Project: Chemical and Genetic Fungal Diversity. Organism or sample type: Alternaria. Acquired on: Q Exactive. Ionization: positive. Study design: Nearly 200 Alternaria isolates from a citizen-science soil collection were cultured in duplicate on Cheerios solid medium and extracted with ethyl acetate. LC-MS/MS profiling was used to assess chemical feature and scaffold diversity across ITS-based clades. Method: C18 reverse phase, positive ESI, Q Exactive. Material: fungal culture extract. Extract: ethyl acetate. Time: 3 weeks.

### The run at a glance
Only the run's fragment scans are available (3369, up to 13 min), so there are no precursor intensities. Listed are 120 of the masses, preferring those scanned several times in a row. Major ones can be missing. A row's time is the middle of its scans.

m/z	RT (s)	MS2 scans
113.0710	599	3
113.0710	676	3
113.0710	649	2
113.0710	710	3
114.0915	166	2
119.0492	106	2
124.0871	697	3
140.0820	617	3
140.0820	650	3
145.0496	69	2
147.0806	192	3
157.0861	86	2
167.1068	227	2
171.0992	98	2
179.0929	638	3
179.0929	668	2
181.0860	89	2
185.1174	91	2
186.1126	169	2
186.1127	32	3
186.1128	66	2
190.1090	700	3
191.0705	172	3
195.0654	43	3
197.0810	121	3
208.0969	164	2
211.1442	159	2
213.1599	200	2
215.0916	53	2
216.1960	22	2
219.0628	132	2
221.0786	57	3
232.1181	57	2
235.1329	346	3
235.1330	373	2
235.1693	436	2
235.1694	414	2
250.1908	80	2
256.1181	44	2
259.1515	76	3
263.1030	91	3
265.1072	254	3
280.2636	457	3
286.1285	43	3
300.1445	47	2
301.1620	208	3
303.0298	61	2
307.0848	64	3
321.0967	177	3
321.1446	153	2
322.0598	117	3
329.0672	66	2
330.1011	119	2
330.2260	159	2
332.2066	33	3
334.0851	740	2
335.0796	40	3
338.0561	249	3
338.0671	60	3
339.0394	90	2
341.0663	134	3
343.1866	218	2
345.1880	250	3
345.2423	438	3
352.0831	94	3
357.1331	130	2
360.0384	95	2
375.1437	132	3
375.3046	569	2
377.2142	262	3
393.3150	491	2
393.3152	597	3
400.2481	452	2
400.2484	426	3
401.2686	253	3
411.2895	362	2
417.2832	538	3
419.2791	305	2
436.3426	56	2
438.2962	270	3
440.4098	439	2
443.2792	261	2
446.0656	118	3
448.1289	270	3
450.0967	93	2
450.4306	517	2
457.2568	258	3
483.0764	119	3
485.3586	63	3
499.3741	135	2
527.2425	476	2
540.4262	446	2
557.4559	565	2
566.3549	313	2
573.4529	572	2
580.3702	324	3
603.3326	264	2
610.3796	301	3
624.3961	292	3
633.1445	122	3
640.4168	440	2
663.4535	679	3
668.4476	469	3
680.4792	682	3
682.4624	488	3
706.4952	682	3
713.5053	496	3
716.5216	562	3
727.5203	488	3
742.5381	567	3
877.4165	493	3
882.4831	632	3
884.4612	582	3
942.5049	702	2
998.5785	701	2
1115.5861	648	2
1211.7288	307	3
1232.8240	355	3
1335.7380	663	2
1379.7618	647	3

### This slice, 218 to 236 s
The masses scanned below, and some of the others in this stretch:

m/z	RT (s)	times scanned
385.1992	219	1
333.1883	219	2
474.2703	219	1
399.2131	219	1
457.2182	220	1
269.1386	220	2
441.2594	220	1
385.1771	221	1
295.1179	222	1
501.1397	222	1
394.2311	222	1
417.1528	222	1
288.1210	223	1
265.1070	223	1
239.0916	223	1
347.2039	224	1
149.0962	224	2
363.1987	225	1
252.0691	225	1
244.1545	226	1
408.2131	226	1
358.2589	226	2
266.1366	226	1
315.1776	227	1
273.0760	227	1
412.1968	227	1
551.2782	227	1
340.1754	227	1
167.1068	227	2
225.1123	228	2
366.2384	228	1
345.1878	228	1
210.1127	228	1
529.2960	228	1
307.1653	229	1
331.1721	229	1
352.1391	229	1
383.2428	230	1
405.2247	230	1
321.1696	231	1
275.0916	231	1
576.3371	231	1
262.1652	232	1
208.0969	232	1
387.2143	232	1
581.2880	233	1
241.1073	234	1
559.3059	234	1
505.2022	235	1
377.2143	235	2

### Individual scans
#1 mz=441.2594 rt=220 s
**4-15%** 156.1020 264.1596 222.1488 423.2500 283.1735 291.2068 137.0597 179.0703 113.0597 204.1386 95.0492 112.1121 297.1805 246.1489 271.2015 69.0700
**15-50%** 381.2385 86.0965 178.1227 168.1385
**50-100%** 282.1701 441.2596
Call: Formula only (level 4): C22H36N2O7, [M+H]+.
Assigned peaks: 441.2596 = C22H37N2O7+ (precursor); 423.2500 = C22H35N2O6+ (H2O lost); 381.2385 = C20H33N2O5+ (C2H4O2 lost); 297.1805 = C15H25N2O4+ (C7H12O3 lost); 291.2068 = C17H27N2O2+ (C5H10O5 lost); 282.1701 = C15H24NO4+ (C7H13NO3 lost); 271.2015 = C14H27N2O3+ (C8H10O4 lost); 264.1596 = C15H22NO3+ (C7H15NO4 lost); 246.1489 = C15H20NO2+ (C7H17NO5 lost); 222.1488 = C13H20NO2+; 204.1386 = C13H18NO+; 179.0703 = C10H11O3+; 178.1227 = C11H16NO+; 168.1385 = C10H18NO+; 156.1020 = C8H14NO2+; 137.0597 = C8H9O2+; 113.0597 = C6H9O2+; 112.1121 = C7H14N+; 95.0492 = C6H7O+; 86.0965 = C5H12N+; 69.0700 = C5H9+

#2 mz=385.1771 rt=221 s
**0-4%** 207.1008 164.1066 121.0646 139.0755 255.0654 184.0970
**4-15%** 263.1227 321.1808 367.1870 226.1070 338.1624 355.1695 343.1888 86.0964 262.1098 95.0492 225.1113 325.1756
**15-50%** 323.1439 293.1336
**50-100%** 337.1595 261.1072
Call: Small ions: 95.0492 C6H7O+, 86.0964 C5H12N+. No confident formula. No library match.

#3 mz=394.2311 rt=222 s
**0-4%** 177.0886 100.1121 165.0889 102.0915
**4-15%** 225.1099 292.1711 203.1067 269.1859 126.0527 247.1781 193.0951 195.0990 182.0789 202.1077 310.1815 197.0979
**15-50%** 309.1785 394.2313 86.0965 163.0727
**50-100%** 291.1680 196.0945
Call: Ion C18H33N3NaO5+, likely [M+Na]+ of C18H33N3O5; structure open. Likely class: Carboxylic acids and derivatives.
Assigned peaks: 394.2313 = C18H33N3NaO5+ (precursor); 309.1785 = C14H26N2NaO4+ (C4H7NO lost); 291.1680 = C14H24N2NaO3+ (C4H9NO2 lost); 269.1859 = C14H25N2O3+ (C4H8NNaO2 lost); 247.1781 = C13H24N2NaO+ (C5H9NO4 lost); 225.1099 = C10H18NaO4+ (C8H15N3O lost); 203.1067 = C13H15O2+; 202.1077 = C9H16NO4+ (C9H17N2NaO lost); 196.0945 = C8H15NNaO3+ (C10H18N2O2 lost); 195.0990 = C9H16NaO3+ (C9H17N3O2 lost); 193.0951 = C8H14N2NaO2+; 182.0789 = C7H13NNaO3+; 163.0727 = C8H12NaO2+; 126.0527 = C4H9NNaO2+; 86.0965 = C5H12N+

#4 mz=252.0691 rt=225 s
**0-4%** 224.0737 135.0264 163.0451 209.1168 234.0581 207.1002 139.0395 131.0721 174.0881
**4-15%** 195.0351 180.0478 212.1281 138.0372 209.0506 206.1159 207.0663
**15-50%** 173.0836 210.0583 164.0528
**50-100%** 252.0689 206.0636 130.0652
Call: Ion C12H14NO3S+, likely [M+H]+ of C12H13NO3S; structure open.
Assigned peaks: 252.0689 = C12H14NO3S+ (precursor); 234.0581 = C12H12NO2S+ (H2O lost); 224.0737 = C11H14NO2S+ (CO lost); 210.0583 = C10H12NO2S+ (C2H2O lost); 206.0636 = C11H12NOS+ (CH2O2 lost); 195.0351 = C9H9NO2S+•; 180.0478 = C9H10NOS+ (C3H4O2 lost); 173.0836 = C11H11NO+•; 164.0528 = C9H10NS+ (C3H4O3 lost); 138.0372 = C7H8NS+ (C5H6O3 lost); 135.0264 = C8H7S+ (C4H7NO3 lost); 130.0652 = C9H8N+ (C3H6O3S lost)

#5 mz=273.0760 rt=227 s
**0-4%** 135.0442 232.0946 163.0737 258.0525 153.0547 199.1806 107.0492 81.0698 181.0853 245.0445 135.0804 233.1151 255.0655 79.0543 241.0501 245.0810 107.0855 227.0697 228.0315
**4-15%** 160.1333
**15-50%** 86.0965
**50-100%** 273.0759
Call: Small ions: 153.0547 C8H9O3+, 135.0804 C9H11O+, 107.0492 C7H7O+, 86.0965 C5H12N+. No confident formula. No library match.

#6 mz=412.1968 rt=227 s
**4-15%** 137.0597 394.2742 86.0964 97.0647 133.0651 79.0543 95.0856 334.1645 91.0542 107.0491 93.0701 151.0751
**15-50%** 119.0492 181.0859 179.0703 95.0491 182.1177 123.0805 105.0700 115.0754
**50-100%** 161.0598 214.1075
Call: The ion is C20H30NO8+.
Assigned peaks: 334.1645 = C18H24NO5+ (C2H6O3 lost); 214.1075 = C10H16NO4+ (C10H14O4 lost); 182.1177 = C10H16NO2+; 181.0859 = C10H13O3+; 179.0703 = C10H11O3+; 161.0598 = C10H9O2+; 151.0751 = C9H11O2+; 137.0597 = C8H9O2+; 133.0651 = C9H9O+; 123.0805 = C8H11O+; 119.0492 = C8H7O+; 115.0754 = C6H11O2+; 107.0491 = C7H7O+; 105.0700 = C8H9+; 97.0647 = C6H9O+; 95.0856 = C7H11+; 95.0491 = C6H7O+; 93.0701 = C7H9+; 91.0542 = C7H7+; 79.0543 = C6H7+

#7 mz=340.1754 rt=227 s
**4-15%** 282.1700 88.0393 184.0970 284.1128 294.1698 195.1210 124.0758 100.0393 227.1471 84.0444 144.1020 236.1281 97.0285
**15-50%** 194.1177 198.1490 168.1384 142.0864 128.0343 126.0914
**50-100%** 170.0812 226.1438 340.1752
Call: The ion is C17H26NO6+.
Assigned peaks: 340.1752 = C17H26NO6+ (precursor); 294.1698 = C16H24NO4+ (CH2O2 lost); 284.1128 = C13H18NO6+ (C4H8 lost); 282.1700 = C15H24NO4+ (C2H2O2 lost); 236.1281 = C13H18NO3+ (C4H8O3 lost); 226.1438 = C12H20NO3+ (C5H6O3 lost); 198.1490 = C11H20NO2+ (C6H6O4 lost); 194.1177 = C11H16NO2+ (C6H10O4 lost); 184.0970 = C9H14NO3+ (C8H12O3 lost); 170.0812 = C8H12NO3+ (C9H14O3 lost); 168.1384 = C10H18NO+ (C7H8O5 lost); 144.1020 = C7H14NO2+ (C10H12O4 lost); 142.0864 = C7H12NO2+ (C10H14O4 lost); 128.0343 = C5H6NO3+; 126.0914 = C7H12NO+; 124.0758 = C7H10NO+; 100.0393 = C4H6NO2+; 97.0285 = C5H5O2+; 88.0393 = C3H6NO2+; 84.0444 = C4H6NO+

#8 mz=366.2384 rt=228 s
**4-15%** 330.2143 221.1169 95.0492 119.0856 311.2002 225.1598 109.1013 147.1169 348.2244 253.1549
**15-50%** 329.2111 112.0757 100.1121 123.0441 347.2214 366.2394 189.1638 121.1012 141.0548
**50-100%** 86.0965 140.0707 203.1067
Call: Best ion formula, uncertain: C19H32N3O4+.
Assigned peaks: 366.2394 = C19H32N3O4+ (precursor); 347.2214 = C19H29N3O3+•; 329.2111 = C19H27N3O2+•; 311.2002 = C19H25N3O+•; 253.1549 = C13H21N2O3+ (C6H11NO lost); 225.1598 = C12H21N2O2+ (C7H11NO2 lost); 221.1169 = C13H17O3+ (C6H15N3O lost); 203.1067 = C13H15O2+ (C6H17N3O2 lost); 189.1638 = C14H21+ (C5H11N3O4 lost); 147.1169 = C11H15+; 141.0548 = C7H9O3+; 140.0707 = C7H10NO2+; 123.0441 = C7H7O2+; 121.1012 = C9H13+; 119.0856 = C9H11+; 112.0757 = C6H10NO+; 109.1013 = C8H13+; 100.1121 = C6H14N+; 95.0492 = C6H7O+; 86.0965 = C5H12N+

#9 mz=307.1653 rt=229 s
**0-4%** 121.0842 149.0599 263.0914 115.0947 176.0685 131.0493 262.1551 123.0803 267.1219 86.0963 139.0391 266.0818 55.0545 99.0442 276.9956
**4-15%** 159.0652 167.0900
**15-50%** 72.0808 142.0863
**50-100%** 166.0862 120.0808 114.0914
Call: Tentatively Acetyl-valyl-phenylalanine, CC(=O)NC(C(=O)NC(Cc1ccccc1)C(=O)O)C(C)C or a related isomer (C16H22N2O4, [M+H]+). Likely class: Carboxylic acids and derivatives.
Assigned peaks: 166.0862 = C9H12NO2+ (C7H11NO2 lost); 159.0652 = C7H11O4+ (C9H12N2 lost); 142.0863 = C7H12NO2+ (C9H11NO2 lost); 120.0808 = C8H10N+ (C8H13NO4 lost); 114.0914 = C6H12NO+ (C10H11NO3 lost); 72.0808 = C4H10N+

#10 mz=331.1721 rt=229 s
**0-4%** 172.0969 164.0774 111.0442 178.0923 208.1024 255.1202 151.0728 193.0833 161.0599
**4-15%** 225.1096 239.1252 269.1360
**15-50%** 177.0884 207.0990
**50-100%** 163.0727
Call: Best ion formula, uncertain: C12H23N6O5+.
Possible structures (probability): 0.08 COCN(COC)c1nc(NC=O)nc(N(COC)COC)n1 as [M+H]+; 0.06 COCN(CO)c1nc(N(CO)COC)nc(N(CO)COC)n1 as [M+H-H2O]+; 0.03 COCN(CO)c1nc(N(CO)CO)nc(N(COC)COC)n1 as [M+H-H2O]+; 0.83 not listed
Assigned peaks: 269.1360 = C10H17N6O3+ (C2H6O2 lost); 239.1252 = C9H15N6O2+ (C3H8O3 lost); 225.1096 = C8H13N6O2+ (C4H10O3 lost); 177.0884 = C7H9N6+; 163.0727 = C6H7N6+

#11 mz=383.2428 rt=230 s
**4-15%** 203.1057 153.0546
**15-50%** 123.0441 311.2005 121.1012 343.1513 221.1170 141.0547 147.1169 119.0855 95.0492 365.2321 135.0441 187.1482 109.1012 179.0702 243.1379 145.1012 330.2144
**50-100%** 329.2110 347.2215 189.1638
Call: The ion is C21H35O6+. Likely class: Prenol lipids.
Assigned peaks: 365.2321 = C21H33O5+ (H2O lost); 347.2215 = C21H31O4+ (2 H2O lost); 329.2110 = C21H29O3+ (3 H2O lost); 311.2005 = C21H27O2+; 221.1170 = C13H17O3+ (C8H18O3 lost); 189.1638 = C14H21+ (C7H14O6 lost); 187.1482 = C14H19+ (C7H16O6 lost); 179.0702 = C10H11O3+; 153.0546 = C8H9O3+; 147.1169 = C11H15+; 145.1012 = C11H13+; 141.0547 = C7H9O3+; 135.0441 = C8H7O2+; 123.0441 = C7H7O2+; 121.1012 = C9H13+; 119.0855 = C9H11+; 109.1012 = C8H13+; 95.0492 = C6H7O+

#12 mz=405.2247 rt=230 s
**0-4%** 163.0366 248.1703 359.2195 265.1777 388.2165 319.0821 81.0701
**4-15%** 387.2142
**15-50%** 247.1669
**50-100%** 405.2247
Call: Ion C21H34NaO6+, likely [M+Na]+ of C21H34O6; structure open. Likely class: Prenol lipids.
Possible structures for C21H34O6 [M+Na]+ (probability): 0.10 BCA 6, CC(CCC(O)C(C)(C)O)C1=CCC(C)(O)C1CC1=C(O)C(O)CCC1=O; 0.05 Bicycloalternarene B, CC(=CCCC(C)(O)C1CC2=C(CCC(O)C2=O)O1)CCC(O)C(C)(C)O; 0.04 Bicycloalternarene A, CC(C)=CCCC(C)(O)C(O)CCC(C)(O)C1CC2=C(CCC(O)C2=O)O1; 0.81 not listed
Assigned peaks: 405.2247 = C21H34NaO6+ (precursor); 387.2142 = C21H32NaO5+ (H2O lost); 247.1669 = C14H24NaO2+ (C7H10O4 lost); 163.0366 = C7H8NaO3+

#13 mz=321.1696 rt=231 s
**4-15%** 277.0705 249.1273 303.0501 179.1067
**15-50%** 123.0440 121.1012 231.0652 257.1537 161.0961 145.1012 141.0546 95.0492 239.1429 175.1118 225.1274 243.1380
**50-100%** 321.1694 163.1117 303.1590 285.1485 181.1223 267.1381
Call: Ion C18H25O5+, likely [M+H]+ of C18H24O5; structure open.
Possible structures for C18H24O5 [M+H]+ (probability): 0.04 CC12CCC3C(CCC4(O)C(O)C(=O)C=CC34O)C1CCC2=O; 0.03 Tricycloalternarene L, CC(CCC(=O)O)C1=CCC2(C)OC3=C(CC12)C(=O)CCC3O; 0.03 Tricycloalternarene a, CC(CCC(=O)O)C1=CCC2(C)OC3=C(CC12)C(=O)C(O)CC3; 0.90 not listed
Assigned peaks: 321.1694 = C18H25O5+ (precursor); 303.1590 = C18H23O4+ (H2O lost); 285.1485 = C18H21O3+ (2 H2O lost); 267.1381 = C18H19O2+ (3 H2O lost); 257.1537 = C17H21O2+ (CH2O2 + H2O lost); 249.1273 = C18H17O+; 243.1380 = C16H19O2+ (C2H6O3 lost); 239.1429 = C17H19O+; 225.1274 = C16H17O+; 181.1223 = C11H17O2+ (C7H8O3 lost); 179.1067 = C11H15O2+ (C7H10O3 lost); 175.1118 = C12H15O+ (C6H10O4 lost); 163.1117 = C11H15O+ (C7H10O4 lost); 161.0961 = C11H13O+ (C7H12O4 lost); 145.1012 = C11H13+ (C7H12O5 lost); 141.0546 = C7H9O3+ (C11H16O2 lost); 123.0440 = C7H7O2+ (C11H18O3 lost); 121.1012 = C9H13+; 95.0492 = C6H7O+

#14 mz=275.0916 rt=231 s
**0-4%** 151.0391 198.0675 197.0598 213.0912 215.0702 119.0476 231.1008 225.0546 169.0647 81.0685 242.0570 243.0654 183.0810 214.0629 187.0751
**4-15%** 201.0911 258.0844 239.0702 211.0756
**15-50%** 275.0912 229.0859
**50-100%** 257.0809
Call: The ion is C15H15O5+. Likely class: Benzopyrans.
Assigned peaks: 275.0912 = C15H15O5+ (precursor); 257.0809 = C15H13O4+ (H2O lost); 239.0702 = C15H11O3+ (2 H2O lost); 229.0859 = C14H13O3+ (CH2O2 lost); 211.0756 = C14H11O2+ (CH2O2 + H2O lost); 201.0911 = C13H13O2+ (C2H2O3 lost)

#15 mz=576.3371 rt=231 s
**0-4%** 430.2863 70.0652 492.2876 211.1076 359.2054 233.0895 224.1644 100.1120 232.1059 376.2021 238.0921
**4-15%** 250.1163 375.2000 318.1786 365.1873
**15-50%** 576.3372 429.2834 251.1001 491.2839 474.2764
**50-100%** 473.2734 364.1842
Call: Ion C27H47N5NaO7+, likely [M+Na]+ of C27H47N5O7; structure open.
Assigned peaks: 576.3372 = C27H47N5NaO7+ (precursor); 491.2839 = C23H40N4NaO6+ (C4H7NO lost); 473.2734 = C23H38N4NaO5+ (C4H9NO2 lost); 375.2000 = C17H28N4NaO4+; 318.1786 = C15H25N3NaO3+; 251.1001 = C10H16N2NaO4+; 250.1163 = C10H17N3NaO3+

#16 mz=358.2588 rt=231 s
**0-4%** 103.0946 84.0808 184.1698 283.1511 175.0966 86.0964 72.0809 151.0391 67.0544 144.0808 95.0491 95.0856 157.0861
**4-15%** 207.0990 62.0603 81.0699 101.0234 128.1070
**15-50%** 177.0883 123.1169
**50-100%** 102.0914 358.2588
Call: Best ion formula, uncertain: C19H36NO5+.
Possible structures for C19H35NO5 [M+H]+ (probability): 0.12 CCCCOC(=O)CCC(=O)OC1CC(C)(C)N(CCO)C(C)(C)C1 (in silico); 0.88 not listed
Assigned peaks: 358.2588 = C19H36NO5+ (precursor); 128.1070 = C7H14NO+; 123.1169 = C9H15+; 102.0914 = C5H12NO+; 101.0234 = C4H5O3+; 81.0699 = C6H9+; 62.0603 = C2H8NO+

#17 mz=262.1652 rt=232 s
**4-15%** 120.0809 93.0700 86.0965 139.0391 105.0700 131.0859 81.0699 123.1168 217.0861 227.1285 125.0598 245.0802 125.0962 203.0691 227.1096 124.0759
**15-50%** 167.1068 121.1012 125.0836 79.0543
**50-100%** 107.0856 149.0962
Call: Ion C12H24NO5+, likely [M+NH4]+ of C12H20O5; structure open.
Assigned peaks: 227.1285 = C12H19O4+ (H2O + NH3 lost); 167.1068 = C10H15O2+; 149.0962 = C10H13O+; 139.0391 = C7H7O3+; 131.0859 = C10H11+; 125.0962 = C8H13O+ (C4H11NO4 lost); 125.0598 = C7H9O2+; 123.1168 = C9H15+ (C3H9NO5 lost); 121.1012 = C9H13+; 107.0856 = C8H11+; 105.0700 = C8H9+; 93.0700 = C7H9+; 81.0699 = C6H9+ (C6H15NO5 lost); 79.0543 = C6H7+

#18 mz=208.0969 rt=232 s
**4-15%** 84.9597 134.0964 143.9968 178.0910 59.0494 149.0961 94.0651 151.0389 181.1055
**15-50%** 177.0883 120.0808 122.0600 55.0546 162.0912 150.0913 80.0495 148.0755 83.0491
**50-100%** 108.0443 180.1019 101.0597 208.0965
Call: The ion is C11H14NO3+.
Assigned peaks: 208.0965 = C11H14NO3+ (precursor); 180.1019 = C10H14NO2+ (CO lost); 162.0912 = C10H12NO+ (CH2O2 lost); 151.0389 = C8H7O3+ (C3H7N lost); 150.0913 = C9H12NO+ (C2H2O2 lost); 149.0961 = C10H13O+ (CHNO2 lost); 148.0755 = C9H10NO+ (C2H4O2 lost); 134.0964 = C9H12N+ (C2H2O3 lost); 122.0600 = C7H8NO+ (C4H6O2 lost); 120.0808 = C8H10N+ (C3H4O3 lost); 108.0443 = C6H6NO+ (C5H8O2 lost); 101.0597 = C5H9O2+ (C6H5NO lost); 94.0651 = C6H8N+ (C5H6O3 lost); 83.0491 = C5H7O+ (C6H7NO2 lost); 80.0495 = C5H6N+ (C6H8O3 lost); 59.0494 = C3H7O+ (C8H7NO2 lost); 55.0546 = C4H7+ (C7H7NO3 lost)

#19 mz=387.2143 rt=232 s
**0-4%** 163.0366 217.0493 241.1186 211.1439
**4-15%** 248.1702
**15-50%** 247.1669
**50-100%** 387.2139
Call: Ion C21H32NaO5+, likely [M+Na]+ of C21H32O5; structure open.
Possible structures for C21H32O5 [M+Na]+ (probability): 0.22 Talarolutin B, CC1CC(=O)C2=C(O1)OC1(C)CCC3C(C)(C)C(O)CC(O)C3(C)C1C2; 0.11 Tricycloalternarene 6a, CC(CCC(O)C(C)(C)O)C1=CCC2(C)OC3=C(CC12)C(=O)CCC3O; 0.11 Tricycloalternarene E, CC(CO)CCCC(C)C1=CCC2(C)OC3=C(CC12O)C(=O)C(O)CC3; 0.08 Tricycloalternarene 6b, CC(CCC(O)C(C)(C)O)C1=CCC2(C)OC3=C(CC12)C(=O)C(O)CC3; 0.48 not listed
Assigned peaks: 387.2139 = C21H32NaO5+ (precursor); 247.1669 = C14H24NaO2+ (C7H8O3 lost)

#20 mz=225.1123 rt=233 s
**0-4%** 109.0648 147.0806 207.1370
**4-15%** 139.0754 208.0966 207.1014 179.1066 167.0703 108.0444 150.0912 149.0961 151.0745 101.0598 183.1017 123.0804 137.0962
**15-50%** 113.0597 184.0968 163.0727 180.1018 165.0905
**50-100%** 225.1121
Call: The ion is C12H17O4+.
Assigned peaks: 225.1121 = C12H17O4+ (precursor); 207.1014 = C12H15O3+ (H2O lost); 183.1017 = C10H15O3+ (C2H2O lost); 179.1066 = C11H15O2+ (CH2O2 lost); 167.0703 = C9H11O3+ (C3H6O lost); 165.0905 = C10H13O2+ (C2H4O2 lost); 151.0745 = C9H11O2+ (C3H6O2 lost); 149.0961 = C10H13O+ (C2H4O3 lost); 147.0806 = C10H11O+ (C2H6O3 lost); 139.0754 = C8H11O2+ (C4H6O2 lost); 137.0962 = C9H13O+ (C3H4O3 lost); 123.0804 = C8H11O+ (C4H6O3 lost); 113.0597 = C6H9O2+ (C6H8O2 lost); 109.0648 = C7H9O+ (C5H8O3 lost); 101.0598 = C5H9O2+ (C7H8O2 lost)

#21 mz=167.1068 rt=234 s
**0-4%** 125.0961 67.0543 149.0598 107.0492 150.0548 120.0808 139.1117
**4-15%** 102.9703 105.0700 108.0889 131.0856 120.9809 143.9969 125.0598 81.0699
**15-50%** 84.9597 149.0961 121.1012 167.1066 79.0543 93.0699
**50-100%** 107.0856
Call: The ion is C10H15O2+.
Assigned peaks: 167.1066 = C10H15O2+ (precursor); 149.0961 = C10H13O+ (H2O lost); 131.0856 = C10H11+ (2 H2O lost); 125.0598 = C7H9O2+ (C3H6 lost); 121.1012 = C9H13+ (CH2O2 lost); 107.0856 = C8H11+ (C2H4O2 lost); 105.0700 = C8H9+ (C2H6O2 lost); 93.0699 = C7H9+ (C3H6O2 lost); 81.0699 = C6H9+ (C4H6O2 lost); 79.0543 = C6H7+ (C4H8O2 lost)

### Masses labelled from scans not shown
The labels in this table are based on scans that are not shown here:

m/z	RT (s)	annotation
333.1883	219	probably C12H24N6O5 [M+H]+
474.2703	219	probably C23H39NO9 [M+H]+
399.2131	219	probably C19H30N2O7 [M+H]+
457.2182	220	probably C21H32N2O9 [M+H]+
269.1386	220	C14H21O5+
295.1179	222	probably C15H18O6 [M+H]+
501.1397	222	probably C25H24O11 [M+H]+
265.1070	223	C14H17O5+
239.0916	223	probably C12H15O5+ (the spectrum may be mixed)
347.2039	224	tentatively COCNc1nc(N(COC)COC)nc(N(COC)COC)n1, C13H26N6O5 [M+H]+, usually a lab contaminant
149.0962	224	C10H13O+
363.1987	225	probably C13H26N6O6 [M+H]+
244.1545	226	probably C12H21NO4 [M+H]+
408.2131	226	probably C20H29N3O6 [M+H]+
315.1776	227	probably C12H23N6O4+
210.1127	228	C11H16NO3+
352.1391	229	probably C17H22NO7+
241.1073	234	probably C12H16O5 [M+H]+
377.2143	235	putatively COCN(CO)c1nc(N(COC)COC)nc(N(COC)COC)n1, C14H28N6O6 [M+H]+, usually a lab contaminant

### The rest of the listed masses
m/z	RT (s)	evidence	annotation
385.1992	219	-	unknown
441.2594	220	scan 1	probably C22H36N2O7 [M+H]+
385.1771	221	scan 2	unknown
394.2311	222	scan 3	probably C18H33N3O5 [M+Na]+
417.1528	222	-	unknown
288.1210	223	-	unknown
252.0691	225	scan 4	probably C12H13NO3S [M+H]+
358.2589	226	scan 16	tentatively C19H36NO5+
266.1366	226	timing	probably [M+Na]+ of the molecule that gives 244.1545 (C12H21NO4)
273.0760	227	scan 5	unknown
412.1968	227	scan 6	C20H30NO8+
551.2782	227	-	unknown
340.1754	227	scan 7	C17H26NO6+
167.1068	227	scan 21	C10H15O2+
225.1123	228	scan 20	C12H17O4+
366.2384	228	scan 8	tentatively C19H32N3O4+
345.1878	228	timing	probably [M+H-H2O]+ of the molecule that gives 363.1987 (C13H26N6O6)
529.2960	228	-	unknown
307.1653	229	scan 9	tentatively Acetyl-valyl-phenylalanine or an isomer, C16H22N2O4 [M+H]+
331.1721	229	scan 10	tentatively C12H23N6O5+
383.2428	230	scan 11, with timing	probably [M+H]+ of the molecule that gives 405.2247 (C21H34O6)
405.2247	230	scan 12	probably C21H34O6 [M+Na]+
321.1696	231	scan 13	probably C18H24O5 [M+H]+
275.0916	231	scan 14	C15H15O5+
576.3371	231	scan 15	probably C27H47N5O7 [M+Na]+
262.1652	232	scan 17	probably C12H20O5 [M+NH4]+
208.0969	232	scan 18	C11H14NO3+
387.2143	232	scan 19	probably C21H32O5 [M+Na]+
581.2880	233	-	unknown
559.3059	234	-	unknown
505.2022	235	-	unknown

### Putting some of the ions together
- At 225 s, 2 masses probably come from one molecule, C13H26N6O6: 363.1987 [M+H]+ and 345.1878 [M+H-H2O]+.
- At 226 s, 2 masses probably come from one molecule, C12H21NO4: 244.1545 [M+H]+ and 266.1366 [M+Na]+.
- At 230 s, 2 masses probably come from one molecule, C21H34O6: 405.2247 [M+Na]+ and 383.2428 [M+H]+.